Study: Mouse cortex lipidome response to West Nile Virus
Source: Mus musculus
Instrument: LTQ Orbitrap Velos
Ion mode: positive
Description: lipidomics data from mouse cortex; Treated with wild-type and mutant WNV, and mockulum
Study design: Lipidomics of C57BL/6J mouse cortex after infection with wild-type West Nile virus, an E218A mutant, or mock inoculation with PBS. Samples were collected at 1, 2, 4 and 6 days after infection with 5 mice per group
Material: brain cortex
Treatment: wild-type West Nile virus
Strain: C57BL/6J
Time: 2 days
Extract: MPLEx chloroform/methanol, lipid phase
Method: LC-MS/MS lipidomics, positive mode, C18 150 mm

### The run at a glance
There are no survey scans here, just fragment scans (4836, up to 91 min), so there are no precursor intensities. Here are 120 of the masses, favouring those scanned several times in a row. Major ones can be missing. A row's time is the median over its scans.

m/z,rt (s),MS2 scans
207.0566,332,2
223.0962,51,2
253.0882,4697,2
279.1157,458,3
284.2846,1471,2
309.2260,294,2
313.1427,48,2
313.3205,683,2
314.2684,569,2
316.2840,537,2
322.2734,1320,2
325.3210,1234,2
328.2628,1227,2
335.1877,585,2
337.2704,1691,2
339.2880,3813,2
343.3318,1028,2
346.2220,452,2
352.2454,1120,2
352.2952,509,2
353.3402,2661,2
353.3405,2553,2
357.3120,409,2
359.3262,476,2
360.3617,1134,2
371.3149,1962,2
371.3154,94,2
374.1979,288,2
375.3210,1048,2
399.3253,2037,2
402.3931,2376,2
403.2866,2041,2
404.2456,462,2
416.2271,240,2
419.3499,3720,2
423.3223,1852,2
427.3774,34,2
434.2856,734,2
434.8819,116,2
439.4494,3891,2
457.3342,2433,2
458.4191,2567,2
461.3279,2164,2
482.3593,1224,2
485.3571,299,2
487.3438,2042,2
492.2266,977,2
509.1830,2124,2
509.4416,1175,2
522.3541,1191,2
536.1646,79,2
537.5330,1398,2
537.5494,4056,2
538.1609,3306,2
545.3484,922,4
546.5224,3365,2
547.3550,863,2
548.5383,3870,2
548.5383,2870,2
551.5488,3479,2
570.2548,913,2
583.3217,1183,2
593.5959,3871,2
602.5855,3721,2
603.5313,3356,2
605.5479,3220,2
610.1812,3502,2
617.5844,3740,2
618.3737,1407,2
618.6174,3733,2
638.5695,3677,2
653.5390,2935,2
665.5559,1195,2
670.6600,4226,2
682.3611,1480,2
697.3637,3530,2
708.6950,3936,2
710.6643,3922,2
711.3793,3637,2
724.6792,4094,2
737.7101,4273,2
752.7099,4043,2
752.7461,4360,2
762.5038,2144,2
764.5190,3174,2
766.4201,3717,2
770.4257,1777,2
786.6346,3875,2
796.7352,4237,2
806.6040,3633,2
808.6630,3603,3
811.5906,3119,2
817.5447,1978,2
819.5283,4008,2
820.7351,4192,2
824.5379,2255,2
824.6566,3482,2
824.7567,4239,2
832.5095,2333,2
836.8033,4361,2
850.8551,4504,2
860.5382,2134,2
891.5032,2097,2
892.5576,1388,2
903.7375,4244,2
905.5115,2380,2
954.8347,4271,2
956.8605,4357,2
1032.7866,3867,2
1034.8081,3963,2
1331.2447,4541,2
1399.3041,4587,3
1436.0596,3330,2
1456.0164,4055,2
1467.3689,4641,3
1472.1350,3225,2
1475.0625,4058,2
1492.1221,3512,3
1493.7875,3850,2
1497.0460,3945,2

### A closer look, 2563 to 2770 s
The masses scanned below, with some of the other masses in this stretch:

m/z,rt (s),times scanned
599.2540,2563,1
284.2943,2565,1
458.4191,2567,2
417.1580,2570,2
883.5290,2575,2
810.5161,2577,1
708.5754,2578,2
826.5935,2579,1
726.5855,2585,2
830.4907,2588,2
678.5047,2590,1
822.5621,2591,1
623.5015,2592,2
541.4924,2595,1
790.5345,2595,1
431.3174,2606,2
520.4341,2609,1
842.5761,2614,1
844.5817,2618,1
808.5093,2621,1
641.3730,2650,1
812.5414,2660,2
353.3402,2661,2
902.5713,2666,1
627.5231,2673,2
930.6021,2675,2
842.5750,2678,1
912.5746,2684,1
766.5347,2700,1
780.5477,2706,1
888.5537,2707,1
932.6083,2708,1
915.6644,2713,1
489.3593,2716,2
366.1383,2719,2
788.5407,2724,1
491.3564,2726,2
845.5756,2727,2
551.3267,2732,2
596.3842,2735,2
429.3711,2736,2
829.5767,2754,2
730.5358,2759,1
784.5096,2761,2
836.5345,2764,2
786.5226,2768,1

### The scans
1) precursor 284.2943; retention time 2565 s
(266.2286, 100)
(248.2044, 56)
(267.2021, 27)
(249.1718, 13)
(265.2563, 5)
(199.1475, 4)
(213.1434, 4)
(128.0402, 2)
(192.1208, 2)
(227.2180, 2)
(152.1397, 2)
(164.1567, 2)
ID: Ion formula probably C18H38NO+. This scan alone may not settle the call. Much of the strong signal is not assigned to this ion.

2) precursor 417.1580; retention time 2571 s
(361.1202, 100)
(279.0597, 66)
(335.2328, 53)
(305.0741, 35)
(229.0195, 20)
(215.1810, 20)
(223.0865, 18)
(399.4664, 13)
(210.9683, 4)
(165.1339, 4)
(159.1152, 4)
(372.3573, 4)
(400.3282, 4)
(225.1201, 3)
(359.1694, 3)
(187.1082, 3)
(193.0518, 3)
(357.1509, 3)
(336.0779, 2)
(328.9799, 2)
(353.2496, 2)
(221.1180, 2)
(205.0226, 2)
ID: Ion formula probably C19H31O6P2+. This scan alone may not settle the call. Much of the strong signal is not assigned to this ion.

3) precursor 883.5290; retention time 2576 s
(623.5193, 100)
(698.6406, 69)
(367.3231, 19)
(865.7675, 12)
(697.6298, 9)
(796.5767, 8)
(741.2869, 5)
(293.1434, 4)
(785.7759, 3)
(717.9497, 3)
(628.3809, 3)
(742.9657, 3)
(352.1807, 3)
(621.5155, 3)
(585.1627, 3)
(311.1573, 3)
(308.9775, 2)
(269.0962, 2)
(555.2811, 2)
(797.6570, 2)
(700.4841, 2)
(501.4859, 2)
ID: Tentatively the lipid PI 38:6 (C47H79O13P, [M+H]+). This scan alone may not settle the call. (p = 0.69).
Annotated peaks: 623.5193 = C45H67O+

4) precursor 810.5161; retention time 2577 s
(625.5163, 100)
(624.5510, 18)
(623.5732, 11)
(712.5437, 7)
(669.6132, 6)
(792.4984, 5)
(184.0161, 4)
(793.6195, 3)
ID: Ion formula probably C44H75NO10P+. What was isolated is the M+2 isotope of that ion. (p = 0.61)

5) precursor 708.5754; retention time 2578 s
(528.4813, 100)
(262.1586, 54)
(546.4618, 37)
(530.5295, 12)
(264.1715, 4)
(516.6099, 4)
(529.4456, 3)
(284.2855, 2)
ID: Ion formula probably C42H78NO7+. This scan alone may not settle the call. (p = 0.69).
Annotated peaks: 546.4618 = C35H62O4+•; 530.5295 = C36H68NO+; 262.1586 = C19H20N+

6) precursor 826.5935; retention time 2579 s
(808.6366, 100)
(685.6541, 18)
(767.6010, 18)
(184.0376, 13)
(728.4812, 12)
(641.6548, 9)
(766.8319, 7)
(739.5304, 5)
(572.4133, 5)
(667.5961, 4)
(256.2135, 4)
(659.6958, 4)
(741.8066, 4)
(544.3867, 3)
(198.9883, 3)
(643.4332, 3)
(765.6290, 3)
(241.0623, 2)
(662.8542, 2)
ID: The ion is C46H85NO9P+. This scan alone may not settle the call. Much of the strong signal is not assigned to this ion.

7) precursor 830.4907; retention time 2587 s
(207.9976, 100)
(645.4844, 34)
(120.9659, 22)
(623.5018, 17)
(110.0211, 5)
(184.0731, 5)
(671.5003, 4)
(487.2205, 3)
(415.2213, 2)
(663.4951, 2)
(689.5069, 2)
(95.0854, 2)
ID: Ion C44H74NNaO10P+, likely [M+Na]+ of C44H74NO10P; structure open. (p = 0.80).
Annotated peaks: 207.9976 = C3H8NNaO6P+; 110.0211 = C3H5NNaO2+

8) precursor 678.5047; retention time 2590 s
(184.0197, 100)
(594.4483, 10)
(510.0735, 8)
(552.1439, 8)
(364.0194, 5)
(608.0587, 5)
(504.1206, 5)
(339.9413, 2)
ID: The ion is C36H73NO8P+. This scan alone may not settle the call.

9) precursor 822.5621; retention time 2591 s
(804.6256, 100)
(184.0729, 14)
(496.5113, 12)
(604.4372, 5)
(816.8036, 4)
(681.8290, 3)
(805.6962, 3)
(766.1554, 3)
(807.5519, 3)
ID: Ion formula probably C46H81NO9P+. Much of the strong signal is not assigned to this ion.

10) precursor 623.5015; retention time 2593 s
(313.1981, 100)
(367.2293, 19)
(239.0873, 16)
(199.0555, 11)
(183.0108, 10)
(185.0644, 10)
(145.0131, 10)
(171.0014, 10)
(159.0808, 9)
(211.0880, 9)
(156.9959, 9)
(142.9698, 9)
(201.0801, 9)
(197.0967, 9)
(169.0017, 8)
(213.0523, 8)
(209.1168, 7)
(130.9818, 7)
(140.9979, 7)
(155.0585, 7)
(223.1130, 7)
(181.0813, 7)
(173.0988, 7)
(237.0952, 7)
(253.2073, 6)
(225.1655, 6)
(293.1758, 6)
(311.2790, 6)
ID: The ion is C41H67O4+. This scan alone may not settle the call.

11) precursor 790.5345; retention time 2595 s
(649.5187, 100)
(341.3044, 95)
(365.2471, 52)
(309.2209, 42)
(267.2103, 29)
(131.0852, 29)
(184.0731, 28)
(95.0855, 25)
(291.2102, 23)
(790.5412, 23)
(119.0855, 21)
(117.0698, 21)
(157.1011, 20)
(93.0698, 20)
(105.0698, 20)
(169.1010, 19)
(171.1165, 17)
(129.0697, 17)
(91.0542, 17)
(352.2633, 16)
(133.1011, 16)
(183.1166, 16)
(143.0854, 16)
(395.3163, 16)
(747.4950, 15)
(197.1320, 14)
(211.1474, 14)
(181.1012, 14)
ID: Ion formula probably C45H77NO8P+. (p = 0.86).
Annotated peaks: 790.5412 = precursor; 747.4950 = C43H72O8P+ (C2H5N lost); 649.5187 = C43H69O4+; 395.3163 = C24H43O4+; 365.2471 = C25H33O2+; 352.2633 = C24H34NO+; 341.3044 = C21H41O3+; 309.2209 = C22H29O+; 291.2102 = C22H27+; 267.2103 = C20H27+; 211.1474 = C16H19+; 197.1320 = C15H17+; 184.0731 = C5H15NO4P+; 183.1166 = C14H15+; 181.1012 = C14H13+; 171.1165 = C13H15+; 169.1010 = C13H13+; 157.1011 = C12H13+; 143.0854 = C11H11+; 133.1011 = C10H13+; 131.0852 = C10H11+; 129.0697 = C10H9+; 119.0855 = C9H11+; 117.0698 = C9H9+; 105.0698 = C8H9+; 95.0855 = C7H11+; 93.0698 = C7H9+; 91.0542 = C7H7+

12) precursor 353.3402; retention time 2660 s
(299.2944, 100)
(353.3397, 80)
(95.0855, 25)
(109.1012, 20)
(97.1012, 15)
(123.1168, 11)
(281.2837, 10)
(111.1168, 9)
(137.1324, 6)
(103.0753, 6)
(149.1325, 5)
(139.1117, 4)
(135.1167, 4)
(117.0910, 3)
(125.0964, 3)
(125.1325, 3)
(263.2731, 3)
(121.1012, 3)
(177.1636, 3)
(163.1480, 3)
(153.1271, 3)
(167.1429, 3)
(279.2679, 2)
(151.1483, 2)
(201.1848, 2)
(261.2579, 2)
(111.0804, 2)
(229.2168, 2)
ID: Ion formula probably C23H45O2+. (p = 0.88).
Annotated peaks: 353.3397 = precursor; 299.2944 = C19H39O2+ (C4H6 lost); 281.2837 = C19H37O+ (C4H8O lost); 149.1325 = C11H17+; 139.1117 = C9H15O+; 137.1324 = C10H17+; 135.1167 = C10H15+; 123.1168 = C9H15+; 111.1168 = C8H15+; 109.1012 = C8H13+; 103.0753 = C5H11O2+; 97.1012 = C7H13+; 95.0855 = C7H11+

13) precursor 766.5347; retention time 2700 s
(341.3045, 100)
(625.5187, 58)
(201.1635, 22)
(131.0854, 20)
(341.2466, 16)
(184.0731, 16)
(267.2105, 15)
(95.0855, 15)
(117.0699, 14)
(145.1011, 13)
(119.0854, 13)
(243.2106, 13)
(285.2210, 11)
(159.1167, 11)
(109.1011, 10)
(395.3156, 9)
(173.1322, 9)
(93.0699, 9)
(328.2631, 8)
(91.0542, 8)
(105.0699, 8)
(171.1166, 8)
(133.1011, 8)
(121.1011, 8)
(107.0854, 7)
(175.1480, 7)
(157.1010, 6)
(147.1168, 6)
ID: The ion is C43H77NO8P+. (p = 1.00).
Annotated peaks: 625.5187 = C41H69O4+; 395.3156 = C24H43O4+; 341.3045 = C21H41O3+; 341.2466 = C23H33O2+; 328.2631 = C22H34NO+; 285.2210 = C20H29O+; 267.2105 = C20H27+; 243.2106 = C18H27+; 201.1635 = C15H21+; 184.0731 = C5H15NO4P+; 175.1480 = C13H19+; 173.1322 = C13H17+; 171.1166 = C13H15+; 159.1167 = C12H15+; 157.1010 = C12H13+; 147.1168 = C11H15+; 145.1011 = C11H13+; 133.1011 = C10H13+; 131.0854 = C10H11+; 121.1011 = C9H13+; 119.0854 = C9H11+; 117.0699 = C9H9+; 109.1011 = C8H13+; 107.0854 = C8H11+; 105.0699 = C8H9+; 95.0855 = C7H11+; 93.0699 = C7H9+; 91.0542 = C7H7+

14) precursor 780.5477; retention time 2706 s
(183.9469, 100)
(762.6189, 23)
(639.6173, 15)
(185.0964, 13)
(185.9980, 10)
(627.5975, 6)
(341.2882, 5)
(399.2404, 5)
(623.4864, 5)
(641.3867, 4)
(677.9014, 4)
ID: Ion formula probably C44H79NO8P+. This scan alone may not settle the call. Much of the strong signal is not assigned to this ion.

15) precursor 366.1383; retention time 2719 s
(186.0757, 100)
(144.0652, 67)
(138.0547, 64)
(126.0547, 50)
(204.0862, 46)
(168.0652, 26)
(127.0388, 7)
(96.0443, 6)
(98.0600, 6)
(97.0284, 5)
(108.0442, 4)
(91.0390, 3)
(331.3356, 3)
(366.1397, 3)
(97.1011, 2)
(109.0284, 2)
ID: The ion is C14H24NO10+. (p = 1.00).
Annotated peaks: 366.1397 = precursor; 204.0862 = C8H14NO5+; 186.0757 = C8H12NO4+; 168.0652 = C8H10NO3+; 144.0652 = C6H10NO3+; 138.0547 = C7H8NO2+; 127.0388 = C6H7O3+; 126.0547 = C6H8NO2+; 98.0600 = C5H8NO+; 97.0284 = C5H5O2+; 96.0443 = C5H6NO+

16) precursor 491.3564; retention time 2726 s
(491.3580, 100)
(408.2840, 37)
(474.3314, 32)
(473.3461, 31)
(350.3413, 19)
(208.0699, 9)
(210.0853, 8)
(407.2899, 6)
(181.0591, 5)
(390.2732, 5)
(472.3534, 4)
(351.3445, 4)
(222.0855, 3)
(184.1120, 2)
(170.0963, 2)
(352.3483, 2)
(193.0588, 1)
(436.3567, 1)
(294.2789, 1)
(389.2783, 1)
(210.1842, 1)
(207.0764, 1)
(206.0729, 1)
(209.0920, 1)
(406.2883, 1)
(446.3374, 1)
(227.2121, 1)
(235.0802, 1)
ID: Mass differences fit NH3 to 474.3314, H2O to 473.3461. Tentative formulas, best first: C25H48N4NaO4+ 0.21. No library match.

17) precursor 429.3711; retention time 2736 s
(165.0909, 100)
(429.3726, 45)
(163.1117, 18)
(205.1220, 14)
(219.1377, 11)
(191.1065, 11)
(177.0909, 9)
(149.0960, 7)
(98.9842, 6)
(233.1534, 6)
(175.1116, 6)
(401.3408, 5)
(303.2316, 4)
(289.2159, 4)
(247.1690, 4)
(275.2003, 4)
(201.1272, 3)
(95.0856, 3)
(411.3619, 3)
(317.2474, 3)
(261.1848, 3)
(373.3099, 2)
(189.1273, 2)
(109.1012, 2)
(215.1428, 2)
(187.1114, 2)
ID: Ion formula probably C29H49O2+. (p = 0.87). Class: Prenol lipids.
Annotated peaks: 429.3726 = precursor; 401.3408 = C27H45O2+ (C2H4 lost); 303.2316 = C20H31O2+; 289.2159 = C19H29O2+; 233.1534 = C15H21O2+; 219.1377 = C14H19O2+; 205.1220 = C13H17O2+; 191.1065 = C12H15O2+; 177.0909 = C11H13O2+; 175.1116 = C12H15O+; 165.0909 = C10H13O2+; 163.1117 = C11H15O+; 149.0960 = C10H13O+

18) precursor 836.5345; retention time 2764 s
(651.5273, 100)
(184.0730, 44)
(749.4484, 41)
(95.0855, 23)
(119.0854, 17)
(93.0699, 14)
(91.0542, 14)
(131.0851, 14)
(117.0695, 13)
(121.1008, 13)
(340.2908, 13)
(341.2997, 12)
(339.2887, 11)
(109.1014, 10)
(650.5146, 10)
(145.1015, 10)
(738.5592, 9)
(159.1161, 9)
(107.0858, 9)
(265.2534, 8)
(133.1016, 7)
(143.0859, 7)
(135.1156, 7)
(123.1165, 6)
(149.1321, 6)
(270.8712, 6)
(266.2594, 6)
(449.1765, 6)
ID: Small ions: 159.1161 C12H15+, 149.1321 C11H17+, 145.1015 C11H13+, 143.0859 C11H11+, 133.1016 C10H13+, 131.0851 C10H11+, 123.1165 C9H15+, 121.1008 C9H13+, 119.0854 C9H11+, 117.0695 C9H9+, 109.1014 C8H13+, 107.0858 C8H11+, 95.0855 C7H11+, 93.0699 C7H9+, 91.0542 C7H7+. Formula: undetermined. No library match.

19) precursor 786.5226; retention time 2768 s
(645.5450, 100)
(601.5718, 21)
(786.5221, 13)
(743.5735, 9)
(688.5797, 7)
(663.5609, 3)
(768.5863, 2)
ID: Ion formula probably C42H77NO10P+. This scan alone may not settle the call. (p = 0.70).
Annotated peaks: 786.5221 = precursor; 645.5450 = C41H73O5+

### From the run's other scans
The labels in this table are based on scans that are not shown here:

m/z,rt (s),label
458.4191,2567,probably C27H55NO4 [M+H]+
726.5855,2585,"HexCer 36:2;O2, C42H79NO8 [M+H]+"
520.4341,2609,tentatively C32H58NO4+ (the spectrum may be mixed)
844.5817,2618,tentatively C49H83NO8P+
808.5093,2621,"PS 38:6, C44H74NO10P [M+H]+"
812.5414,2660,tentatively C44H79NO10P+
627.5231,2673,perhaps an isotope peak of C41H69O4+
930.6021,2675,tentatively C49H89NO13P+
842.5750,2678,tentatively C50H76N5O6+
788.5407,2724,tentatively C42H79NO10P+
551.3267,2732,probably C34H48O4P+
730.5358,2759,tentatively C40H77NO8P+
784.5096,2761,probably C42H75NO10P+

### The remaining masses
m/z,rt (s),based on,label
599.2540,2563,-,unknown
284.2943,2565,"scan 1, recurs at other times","tentatively C18H38NO+ (the spectrum may be mixed) (perhaps background, or a peak's tail)"
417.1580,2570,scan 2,tentatively C19H31O6P2+ (the spectrum may be mixed)
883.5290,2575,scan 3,"tentatively PI 38:6, C47H79O13P [M+H]+"
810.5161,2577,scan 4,perhaps an isotope peak of C44H75NO10P+
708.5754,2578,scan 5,tentatively C42H78NO7+
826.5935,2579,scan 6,probably C46H85NO9P+ (the spectrum may be mixed)
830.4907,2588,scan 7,probably C44H74NO10P [M+Na]+
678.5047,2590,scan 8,probably C36H73NO8P+
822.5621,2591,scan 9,tentatively C46H81NO9P+ (the spectrum may be mixed)
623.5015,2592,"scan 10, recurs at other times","probably C41H67O4+ (perhaps background, or a peak's tail)"
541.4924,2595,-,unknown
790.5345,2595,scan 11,tentatively C45H77NO8P+
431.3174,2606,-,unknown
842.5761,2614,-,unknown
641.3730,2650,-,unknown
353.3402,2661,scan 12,tentatively C23H45O2+
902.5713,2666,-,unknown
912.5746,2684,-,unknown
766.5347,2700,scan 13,C43H77NO8P+
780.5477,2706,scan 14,tentatively C44H79NO8P+ (the spectrum may be mixed)
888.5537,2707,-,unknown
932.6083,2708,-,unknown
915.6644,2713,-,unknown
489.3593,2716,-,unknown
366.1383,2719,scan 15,C14H24NO10+
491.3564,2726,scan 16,unknown
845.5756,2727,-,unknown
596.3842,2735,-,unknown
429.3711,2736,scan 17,tentatively C29H49O2+
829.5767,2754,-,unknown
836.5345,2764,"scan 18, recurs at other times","unknown (perhaps background, or a peak's tail)"
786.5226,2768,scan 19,tentatively C42H77NO10P+